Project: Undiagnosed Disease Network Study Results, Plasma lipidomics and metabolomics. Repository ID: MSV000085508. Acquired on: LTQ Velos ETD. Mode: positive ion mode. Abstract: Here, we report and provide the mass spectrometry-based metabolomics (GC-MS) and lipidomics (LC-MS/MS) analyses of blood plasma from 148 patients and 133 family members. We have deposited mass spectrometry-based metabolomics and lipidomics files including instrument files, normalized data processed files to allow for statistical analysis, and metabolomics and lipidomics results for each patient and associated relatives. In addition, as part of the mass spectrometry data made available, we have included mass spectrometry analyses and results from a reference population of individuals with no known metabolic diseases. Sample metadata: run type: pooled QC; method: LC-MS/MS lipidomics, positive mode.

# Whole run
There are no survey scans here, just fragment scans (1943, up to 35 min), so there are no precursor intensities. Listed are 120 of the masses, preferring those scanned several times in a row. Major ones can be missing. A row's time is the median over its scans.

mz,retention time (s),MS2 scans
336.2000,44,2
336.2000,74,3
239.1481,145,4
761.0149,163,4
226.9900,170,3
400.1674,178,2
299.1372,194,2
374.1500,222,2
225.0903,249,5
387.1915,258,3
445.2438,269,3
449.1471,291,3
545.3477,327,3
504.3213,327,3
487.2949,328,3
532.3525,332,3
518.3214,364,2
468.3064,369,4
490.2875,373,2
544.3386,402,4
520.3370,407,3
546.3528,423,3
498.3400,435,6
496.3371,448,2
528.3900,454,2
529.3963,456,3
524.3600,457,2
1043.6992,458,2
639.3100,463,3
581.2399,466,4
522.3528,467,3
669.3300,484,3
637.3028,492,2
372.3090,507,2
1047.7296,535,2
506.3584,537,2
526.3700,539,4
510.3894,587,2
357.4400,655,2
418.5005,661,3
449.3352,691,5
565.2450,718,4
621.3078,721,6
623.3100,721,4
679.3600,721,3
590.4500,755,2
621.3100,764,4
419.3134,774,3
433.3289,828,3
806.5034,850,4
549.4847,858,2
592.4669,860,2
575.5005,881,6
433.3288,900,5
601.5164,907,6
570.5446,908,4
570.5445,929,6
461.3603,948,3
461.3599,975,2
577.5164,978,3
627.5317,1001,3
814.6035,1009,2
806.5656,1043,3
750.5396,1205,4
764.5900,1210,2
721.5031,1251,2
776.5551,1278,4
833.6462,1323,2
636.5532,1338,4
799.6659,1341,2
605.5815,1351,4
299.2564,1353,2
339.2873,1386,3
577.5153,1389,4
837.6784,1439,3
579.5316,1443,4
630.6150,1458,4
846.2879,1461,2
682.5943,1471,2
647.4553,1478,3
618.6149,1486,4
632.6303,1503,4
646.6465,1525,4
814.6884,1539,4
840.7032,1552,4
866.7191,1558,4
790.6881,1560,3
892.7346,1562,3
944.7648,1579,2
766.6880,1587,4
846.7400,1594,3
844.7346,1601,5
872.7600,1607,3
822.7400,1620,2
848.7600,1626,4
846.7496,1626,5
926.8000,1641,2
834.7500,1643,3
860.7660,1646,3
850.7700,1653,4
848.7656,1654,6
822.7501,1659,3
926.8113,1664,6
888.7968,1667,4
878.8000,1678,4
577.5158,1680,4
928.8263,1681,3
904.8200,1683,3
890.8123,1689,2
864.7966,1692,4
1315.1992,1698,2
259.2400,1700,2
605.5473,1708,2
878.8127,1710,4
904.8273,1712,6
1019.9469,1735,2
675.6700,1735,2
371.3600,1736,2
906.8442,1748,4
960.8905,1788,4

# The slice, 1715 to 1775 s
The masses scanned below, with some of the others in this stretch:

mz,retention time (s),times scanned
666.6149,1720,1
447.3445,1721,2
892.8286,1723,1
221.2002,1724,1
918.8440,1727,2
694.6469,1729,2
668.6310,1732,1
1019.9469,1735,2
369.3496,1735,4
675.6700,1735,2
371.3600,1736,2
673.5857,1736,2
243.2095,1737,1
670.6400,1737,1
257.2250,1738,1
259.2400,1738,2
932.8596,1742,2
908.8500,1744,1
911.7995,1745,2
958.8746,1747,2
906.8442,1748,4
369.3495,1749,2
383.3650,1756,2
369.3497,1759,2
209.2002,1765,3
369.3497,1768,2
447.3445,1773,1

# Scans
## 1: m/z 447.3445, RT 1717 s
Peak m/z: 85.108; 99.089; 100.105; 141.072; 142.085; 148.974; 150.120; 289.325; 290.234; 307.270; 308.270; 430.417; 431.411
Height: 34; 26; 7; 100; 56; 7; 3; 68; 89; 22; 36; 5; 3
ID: Best ion formula, uncertain: C28H47O4+. A better scan would help confirm this. Some main peaks are unassigned, so the spectrum may be mixed.

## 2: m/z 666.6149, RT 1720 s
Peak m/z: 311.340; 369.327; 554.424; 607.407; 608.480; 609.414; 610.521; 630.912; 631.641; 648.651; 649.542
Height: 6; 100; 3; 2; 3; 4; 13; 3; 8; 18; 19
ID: Best ion formula, uncertain: C45H80NO2+. A better scan would help confirm this. Some main peaks are unassigned, so the spectrum may be mixed.

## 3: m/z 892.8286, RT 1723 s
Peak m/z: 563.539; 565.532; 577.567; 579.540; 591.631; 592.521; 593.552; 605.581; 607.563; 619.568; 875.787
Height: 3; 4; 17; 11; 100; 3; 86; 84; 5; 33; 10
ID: Best ion formula, uncertain: C56H110NO6+.

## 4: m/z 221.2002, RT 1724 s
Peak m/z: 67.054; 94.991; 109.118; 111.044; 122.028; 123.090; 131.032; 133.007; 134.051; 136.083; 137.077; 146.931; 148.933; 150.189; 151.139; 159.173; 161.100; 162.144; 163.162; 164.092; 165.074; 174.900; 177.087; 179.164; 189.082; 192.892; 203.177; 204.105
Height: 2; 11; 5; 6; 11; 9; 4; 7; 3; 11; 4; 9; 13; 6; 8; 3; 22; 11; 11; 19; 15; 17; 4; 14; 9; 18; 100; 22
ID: Unknown.

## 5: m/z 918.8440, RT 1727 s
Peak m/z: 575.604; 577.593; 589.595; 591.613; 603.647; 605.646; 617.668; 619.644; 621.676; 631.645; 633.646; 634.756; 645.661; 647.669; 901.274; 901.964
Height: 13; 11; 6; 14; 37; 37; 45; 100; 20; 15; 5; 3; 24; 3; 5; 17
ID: Best ion formula, uncertain: C58H112NO6+.

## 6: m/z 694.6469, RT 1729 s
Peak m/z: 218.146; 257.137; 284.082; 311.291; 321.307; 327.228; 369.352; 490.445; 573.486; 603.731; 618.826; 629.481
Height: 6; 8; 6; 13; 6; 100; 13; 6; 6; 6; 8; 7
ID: Best ion formula, uncertain: C47H84NO2+. A better scan would help confirm this. Some main peaks are unassigned, so the spectrum may be mixed.

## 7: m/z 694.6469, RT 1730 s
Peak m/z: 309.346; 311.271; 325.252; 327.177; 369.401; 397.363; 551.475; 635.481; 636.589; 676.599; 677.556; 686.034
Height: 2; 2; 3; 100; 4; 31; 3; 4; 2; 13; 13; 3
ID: Best ion formula, uncertain: C47H84NO2+. A better scan would help confirm this.

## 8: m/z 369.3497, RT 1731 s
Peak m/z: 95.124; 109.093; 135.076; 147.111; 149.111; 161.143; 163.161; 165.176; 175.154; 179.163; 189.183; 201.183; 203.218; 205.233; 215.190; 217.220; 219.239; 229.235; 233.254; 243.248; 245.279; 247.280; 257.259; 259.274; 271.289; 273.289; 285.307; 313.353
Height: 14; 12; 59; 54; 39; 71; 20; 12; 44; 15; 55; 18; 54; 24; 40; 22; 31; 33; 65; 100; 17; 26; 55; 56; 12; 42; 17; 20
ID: Best ion formula, uncertain: C27H45+. A better scan would help confirm this. Some main peaks are unassigned, so the spectrum may be mixed.

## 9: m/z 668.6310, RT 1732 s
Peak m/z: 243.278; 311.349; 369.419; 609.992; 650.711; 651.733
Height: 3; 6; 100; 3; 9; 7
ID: Ion formula C45H82NO2+; adduct and structure open. A better scan would help confirm this. Some main peaks are unassigned, so the spectrum may be mixed.

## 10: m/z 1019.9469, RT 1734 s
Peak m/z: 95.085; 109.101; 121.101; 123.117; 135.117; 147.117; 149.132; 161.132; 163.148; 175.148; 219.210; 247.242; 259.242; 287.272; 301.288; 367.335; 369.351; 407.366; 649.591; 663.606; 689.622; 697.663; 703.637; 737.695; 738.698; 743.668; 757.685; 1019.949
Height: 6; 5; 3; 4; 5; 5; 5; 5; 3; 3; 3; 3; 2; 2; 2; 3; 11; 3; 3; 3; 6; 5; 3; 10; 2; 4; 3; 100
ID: Best ion formula, uncertain: C72H123O2+. A better scan would help confirm this.
Peak assignments:
- 95.085 C7H11+
- 109.101 C8H13+
- 121.101 C9H13+
- 123.117 C9H15+
- 135.117 C10H15+
- 147.117 C11H15+
- 149.132 C11H17+
- 161.132 C12H17+
- 163.148 C12H19+
- 175.148 C13H19+
- 219.210 C16H27+
- 247.242 C18H31+
- 259.242 C19H31+
- 287.272 C21H35+
- 301.288 C22H37+
- 367.335 C27H43+
- 369.351 C27H45+
- 407.366 C30H47+
- 649.591 C45H77O2+
- 663.606 C46H79O2+
- 689.622 C48H81O2+
- 697.663 C51H85+
- 703.637 C49H83O2+
- 737.695 C54H89+
- 743.668 C52H87O2+
- 757.685 C53H89O2+
- 1019.949 C72H123O2+ precursor
Structure candidates for C72H122O2 [M+H]+, most likely first:
- CC(C)CCCC(C)C1CCC2C3CC=C4CC(CCCCCCCCC=CCCCCCCCC(=O)OC5CCC6(C)C(=CCC7C6CCC6(C)C(C(C)CCCC(C)C)CCC76)C5)CCC4(C)C3CCC12C, p=0.25
- not listed, p=0.75

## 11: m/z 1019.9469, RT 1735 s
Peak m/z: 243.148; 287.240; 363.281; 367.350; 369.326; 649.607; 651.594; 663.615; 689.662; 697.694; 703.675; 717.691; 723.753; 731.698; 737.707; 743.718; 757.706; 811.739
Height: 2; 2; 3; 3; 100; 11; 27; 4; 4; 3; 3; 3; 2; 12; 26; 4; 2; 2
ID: Best ion formula, uncertain: C72H123O2+. A better scan would help confirm this. Some main peaks are unassigned, so the spectrum may be mixed.

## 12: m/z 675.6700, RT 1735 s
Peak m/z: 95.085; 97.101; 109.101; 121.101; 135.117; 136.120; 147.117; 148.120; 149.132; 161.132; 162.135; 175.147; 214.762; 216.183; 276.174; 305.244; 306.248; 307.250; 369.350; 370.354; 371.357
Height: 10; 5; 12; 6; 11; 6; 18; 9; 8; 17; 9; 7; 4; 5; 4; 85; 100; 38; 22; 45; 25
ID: Fragments with one fitting formula: 161.132 C12H17+, 149.132 C11H17+, 147.117 C11H15+, 135.117 C10H15+, 121.101 C9H13+, 109.101 C8H13+, 97.101 C7H13+, 95.085 C7H11+.

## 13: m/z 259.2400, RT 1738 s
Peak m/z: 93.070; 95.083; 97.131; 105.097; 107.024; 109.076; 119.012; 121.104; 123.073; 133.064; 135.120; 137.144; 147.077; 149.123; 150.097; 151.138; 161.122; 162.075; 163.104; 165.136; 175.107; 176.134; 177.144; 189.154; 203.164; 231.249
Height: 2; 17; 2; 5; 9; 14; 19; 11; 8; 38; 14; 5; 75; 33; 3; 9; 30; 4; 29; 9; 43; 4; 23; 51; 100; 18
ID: Ion formula C19H31+; adduct and structure open. A better scan would help confirm this. Some main peaks are unassigned, so the spectrum may be mixed.

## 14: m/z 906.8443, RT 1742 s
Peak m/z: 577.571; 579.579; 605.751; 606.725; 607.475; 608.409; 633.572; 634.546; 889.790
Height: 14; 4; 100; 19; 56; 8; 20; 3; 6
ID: Best ion formula, uncertain: C57H112NO6+.

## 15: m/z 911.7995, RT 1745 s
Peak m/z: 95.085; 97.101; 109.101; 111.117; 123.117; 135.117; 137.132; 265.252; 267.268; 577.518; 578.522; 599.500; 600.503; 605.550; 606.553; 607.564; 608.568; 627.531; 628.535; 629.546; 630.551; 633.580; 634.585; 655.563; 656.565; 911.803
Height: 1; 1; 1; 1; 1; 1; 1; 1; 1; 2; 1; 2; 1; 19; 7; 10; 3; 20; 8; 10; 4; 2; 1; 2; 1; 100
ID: Likely formula C57H108O6 ([M+Na]+, ion C57H108NaO6+). Class: Glycerolipids.
Peak assignments:
- 95.085 C7H11+
- 97.101 C7H13+
- 109.101 C8H13+
- 265.252 C18H33O+
- 267.268 C18H35O+
- 577.518 C37H69O4+
- 599.500 C37H68NaO4+
- 605.550 C39H73O4+
- 607.564 C39H75O4+
- 627.531 C39H72NaO4+
- 633.580 C41H77O4+
- 655.563 C41H76NaO4+
- 911.803 C57H108NaO6+ precursor

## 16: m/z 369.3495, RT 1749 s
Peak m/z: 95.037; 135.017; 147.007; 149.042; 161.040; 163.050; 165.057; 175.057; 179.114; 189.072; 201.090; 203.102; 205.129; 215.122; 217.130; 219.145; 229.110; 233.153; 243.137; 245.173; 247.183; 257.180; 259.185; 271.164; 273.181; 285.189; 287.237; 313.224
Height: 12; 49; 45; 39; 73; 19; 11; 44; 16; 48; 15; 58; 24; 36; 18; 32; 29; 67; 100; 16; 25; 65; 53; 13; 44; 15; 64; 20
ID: Ion formula C27H45+; adduct and structure open. A better scan would help confirm this. Some main peaks are unassigned, so the spectrum may be mixed.

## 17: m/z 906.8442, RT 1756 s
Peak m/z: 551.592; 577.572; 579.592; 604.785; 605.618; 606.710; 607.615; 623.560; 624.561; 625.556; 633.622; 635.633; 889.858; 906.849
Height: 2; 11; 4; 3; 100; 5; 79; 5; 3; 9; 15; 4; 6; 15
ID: Comes out with scan 15, and the two masses fit one molecule, C57H108O6, as [M+Na]+ there and [M+NH4]+ here. So this ion is probably C57H112NO6+.

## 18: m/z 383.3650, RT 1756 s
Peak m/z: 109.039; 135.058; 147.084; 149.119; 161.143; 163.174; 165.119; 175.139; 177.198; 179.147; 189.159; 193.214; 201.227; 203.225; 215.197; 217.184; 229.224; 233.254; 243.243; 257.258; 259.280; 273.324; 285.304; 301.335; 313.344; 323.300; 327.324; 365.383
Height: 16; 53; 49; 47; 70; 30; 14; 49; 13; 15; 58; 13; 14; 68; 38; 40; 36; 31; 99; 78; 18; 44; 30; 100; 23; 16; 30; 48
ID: Ion formula C28H47+; adduct and structure open. A better scan would help confirm this. Some main peaks are unassigned, so the spectrum may be mixed.

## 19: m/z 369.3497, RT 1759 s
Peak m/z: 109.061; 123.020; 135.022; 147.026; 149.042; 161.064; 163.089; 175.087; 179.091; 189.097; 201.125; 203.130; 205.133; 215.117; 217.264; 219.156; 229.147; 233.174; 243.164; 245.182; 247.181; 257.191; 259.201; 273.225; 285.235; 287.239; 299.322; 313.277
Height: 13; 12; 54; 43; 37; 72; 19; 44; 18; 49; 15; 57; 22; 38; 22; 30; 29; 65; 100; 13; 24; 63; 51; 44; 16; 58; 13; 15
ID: Ion formula C27H45+; adduct and structure open. A better scan would help confirm this. Some main peaks are unassigned, so the spectrum may be mixed.

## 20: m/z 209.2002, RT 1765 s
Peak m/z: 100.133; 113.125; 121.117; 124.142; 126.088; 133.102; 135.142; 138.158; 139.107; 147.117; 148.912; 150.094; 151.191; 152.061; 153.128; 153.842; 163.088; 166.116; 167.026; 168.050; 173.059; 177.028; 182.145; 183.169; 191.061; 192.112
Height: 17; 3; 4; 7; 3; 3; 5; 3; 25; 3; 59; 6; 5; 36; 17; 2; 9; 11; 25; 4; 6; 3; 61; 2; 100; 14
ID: Ion formula C13H25N2+; adduct and structure open. A better scan would help confirm this. Some main peaks are unassigned, so the spectrum may be mixed.

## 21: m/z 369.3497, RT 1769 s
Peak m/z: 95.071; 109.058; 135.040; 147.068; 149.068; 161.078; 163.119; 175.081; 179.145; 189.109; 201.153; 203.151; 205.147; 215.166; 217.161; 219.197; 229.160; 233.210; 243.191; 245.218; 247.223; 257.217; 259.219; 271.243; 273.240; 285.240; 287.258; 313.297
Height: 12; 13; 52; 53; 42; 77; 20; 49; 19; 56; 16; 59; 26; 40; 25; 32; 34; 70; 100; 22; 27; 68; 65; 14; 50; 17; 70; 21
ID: Ion formula C27H45+; adduct and structure open. A better scan would help confirm this. Some main peaks are unassigned, so the spectrum may be mixed.

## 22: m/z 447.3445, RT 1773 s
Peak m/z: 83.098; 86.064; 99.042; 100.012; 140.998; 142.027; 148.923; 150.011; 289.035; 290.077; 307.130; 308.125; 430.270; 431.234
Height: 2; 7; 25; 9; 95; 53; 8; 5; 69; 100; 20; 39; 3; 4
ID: Best ion formula, uncertain: C28H47O4+. A better scan would help confirm this. Some main peaks are unassigned, so the spectrum may be mixed.

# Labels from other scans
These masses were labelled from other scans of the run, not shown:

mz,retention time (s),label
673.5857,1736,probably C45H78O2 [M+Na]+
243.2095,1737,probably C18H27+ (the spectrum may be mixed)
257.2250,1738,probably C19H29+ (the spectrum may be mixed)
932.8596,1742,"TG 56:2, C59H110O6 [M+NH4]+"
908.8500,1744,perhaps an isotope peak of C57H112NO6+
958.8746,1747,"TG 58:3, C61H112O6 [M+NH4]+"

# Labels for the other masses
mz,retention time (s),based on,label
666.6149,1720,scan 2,tentatively C45H80NO2+ (the spectrum may be mixed)
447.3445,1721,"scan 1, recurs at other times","tentatively C28H47O4+ (the spectrum may be mixed) (perhaps background, or a peak's tail)"
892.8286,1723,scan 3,tentatively C56H110NO6+
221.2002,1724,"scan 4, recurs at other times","not assigned (perhaps background, or a peak's tail)"
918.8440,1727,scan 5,tentatively C58H112NO6+
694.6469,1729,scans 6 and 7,tentatively C47H84NO2+ (the spectrum may be mixed)
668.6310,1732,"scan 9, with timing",probably [M+NH4]+ of the molecule that gives 673.5857 (C45H78O2)
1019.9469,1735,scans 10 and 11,tentatively C72H123O2+
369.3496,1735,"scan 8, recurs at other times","tentatively C27H45+ (the spectrum may be mixed) (perhaps background, or a peak's tail)"
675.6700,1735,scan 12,not assigned
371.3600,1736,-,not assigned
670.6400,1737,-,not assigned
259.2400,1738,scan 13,probably C19H31+ (the spectrum may be mixed)
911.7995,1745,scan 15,probably C57H108O6 [M+Na]+
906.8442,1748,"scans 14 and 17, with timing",probably [M+NH4]+ of the molecule that gives 911.7995 (C57H108O6)
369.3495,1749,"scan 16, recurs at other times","probably C27H45+ (the spectrum may be mixed) (perhaps background, or a peak's tail)"
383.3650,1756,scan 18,probably C28H47+ (the spectrum may be mixed)
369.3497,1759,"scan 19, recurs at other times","probably C27H45+ (the spectrum may be mixed) (perhaps background, or a peak's tail)"
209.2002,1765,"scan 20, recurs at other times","probably C13H25N2+ (the spectrum may be mixed) (perhaps background, or a peak's tail)"
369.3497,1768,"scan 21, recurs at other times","probably C27H45+ (the spectrum may be mixed) (perhaps background, or a peak's tail)"
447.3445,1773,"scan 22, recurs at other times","tentatively C28H47O4+ (the spectrum may be mixed) (perhaps background, or a peak's tail)"

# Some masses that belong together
- At 1736 s, 2 masses probably come from one molecule, C45H78O2: 673.5857 [M+Na]+ and 668.6310 [M+NH4]+.
- At 1745 s, 2 masses probably come from one molecule, C57H108O6: 911.7995 [M+Na]+ and 906.8442 [M+NH4]+.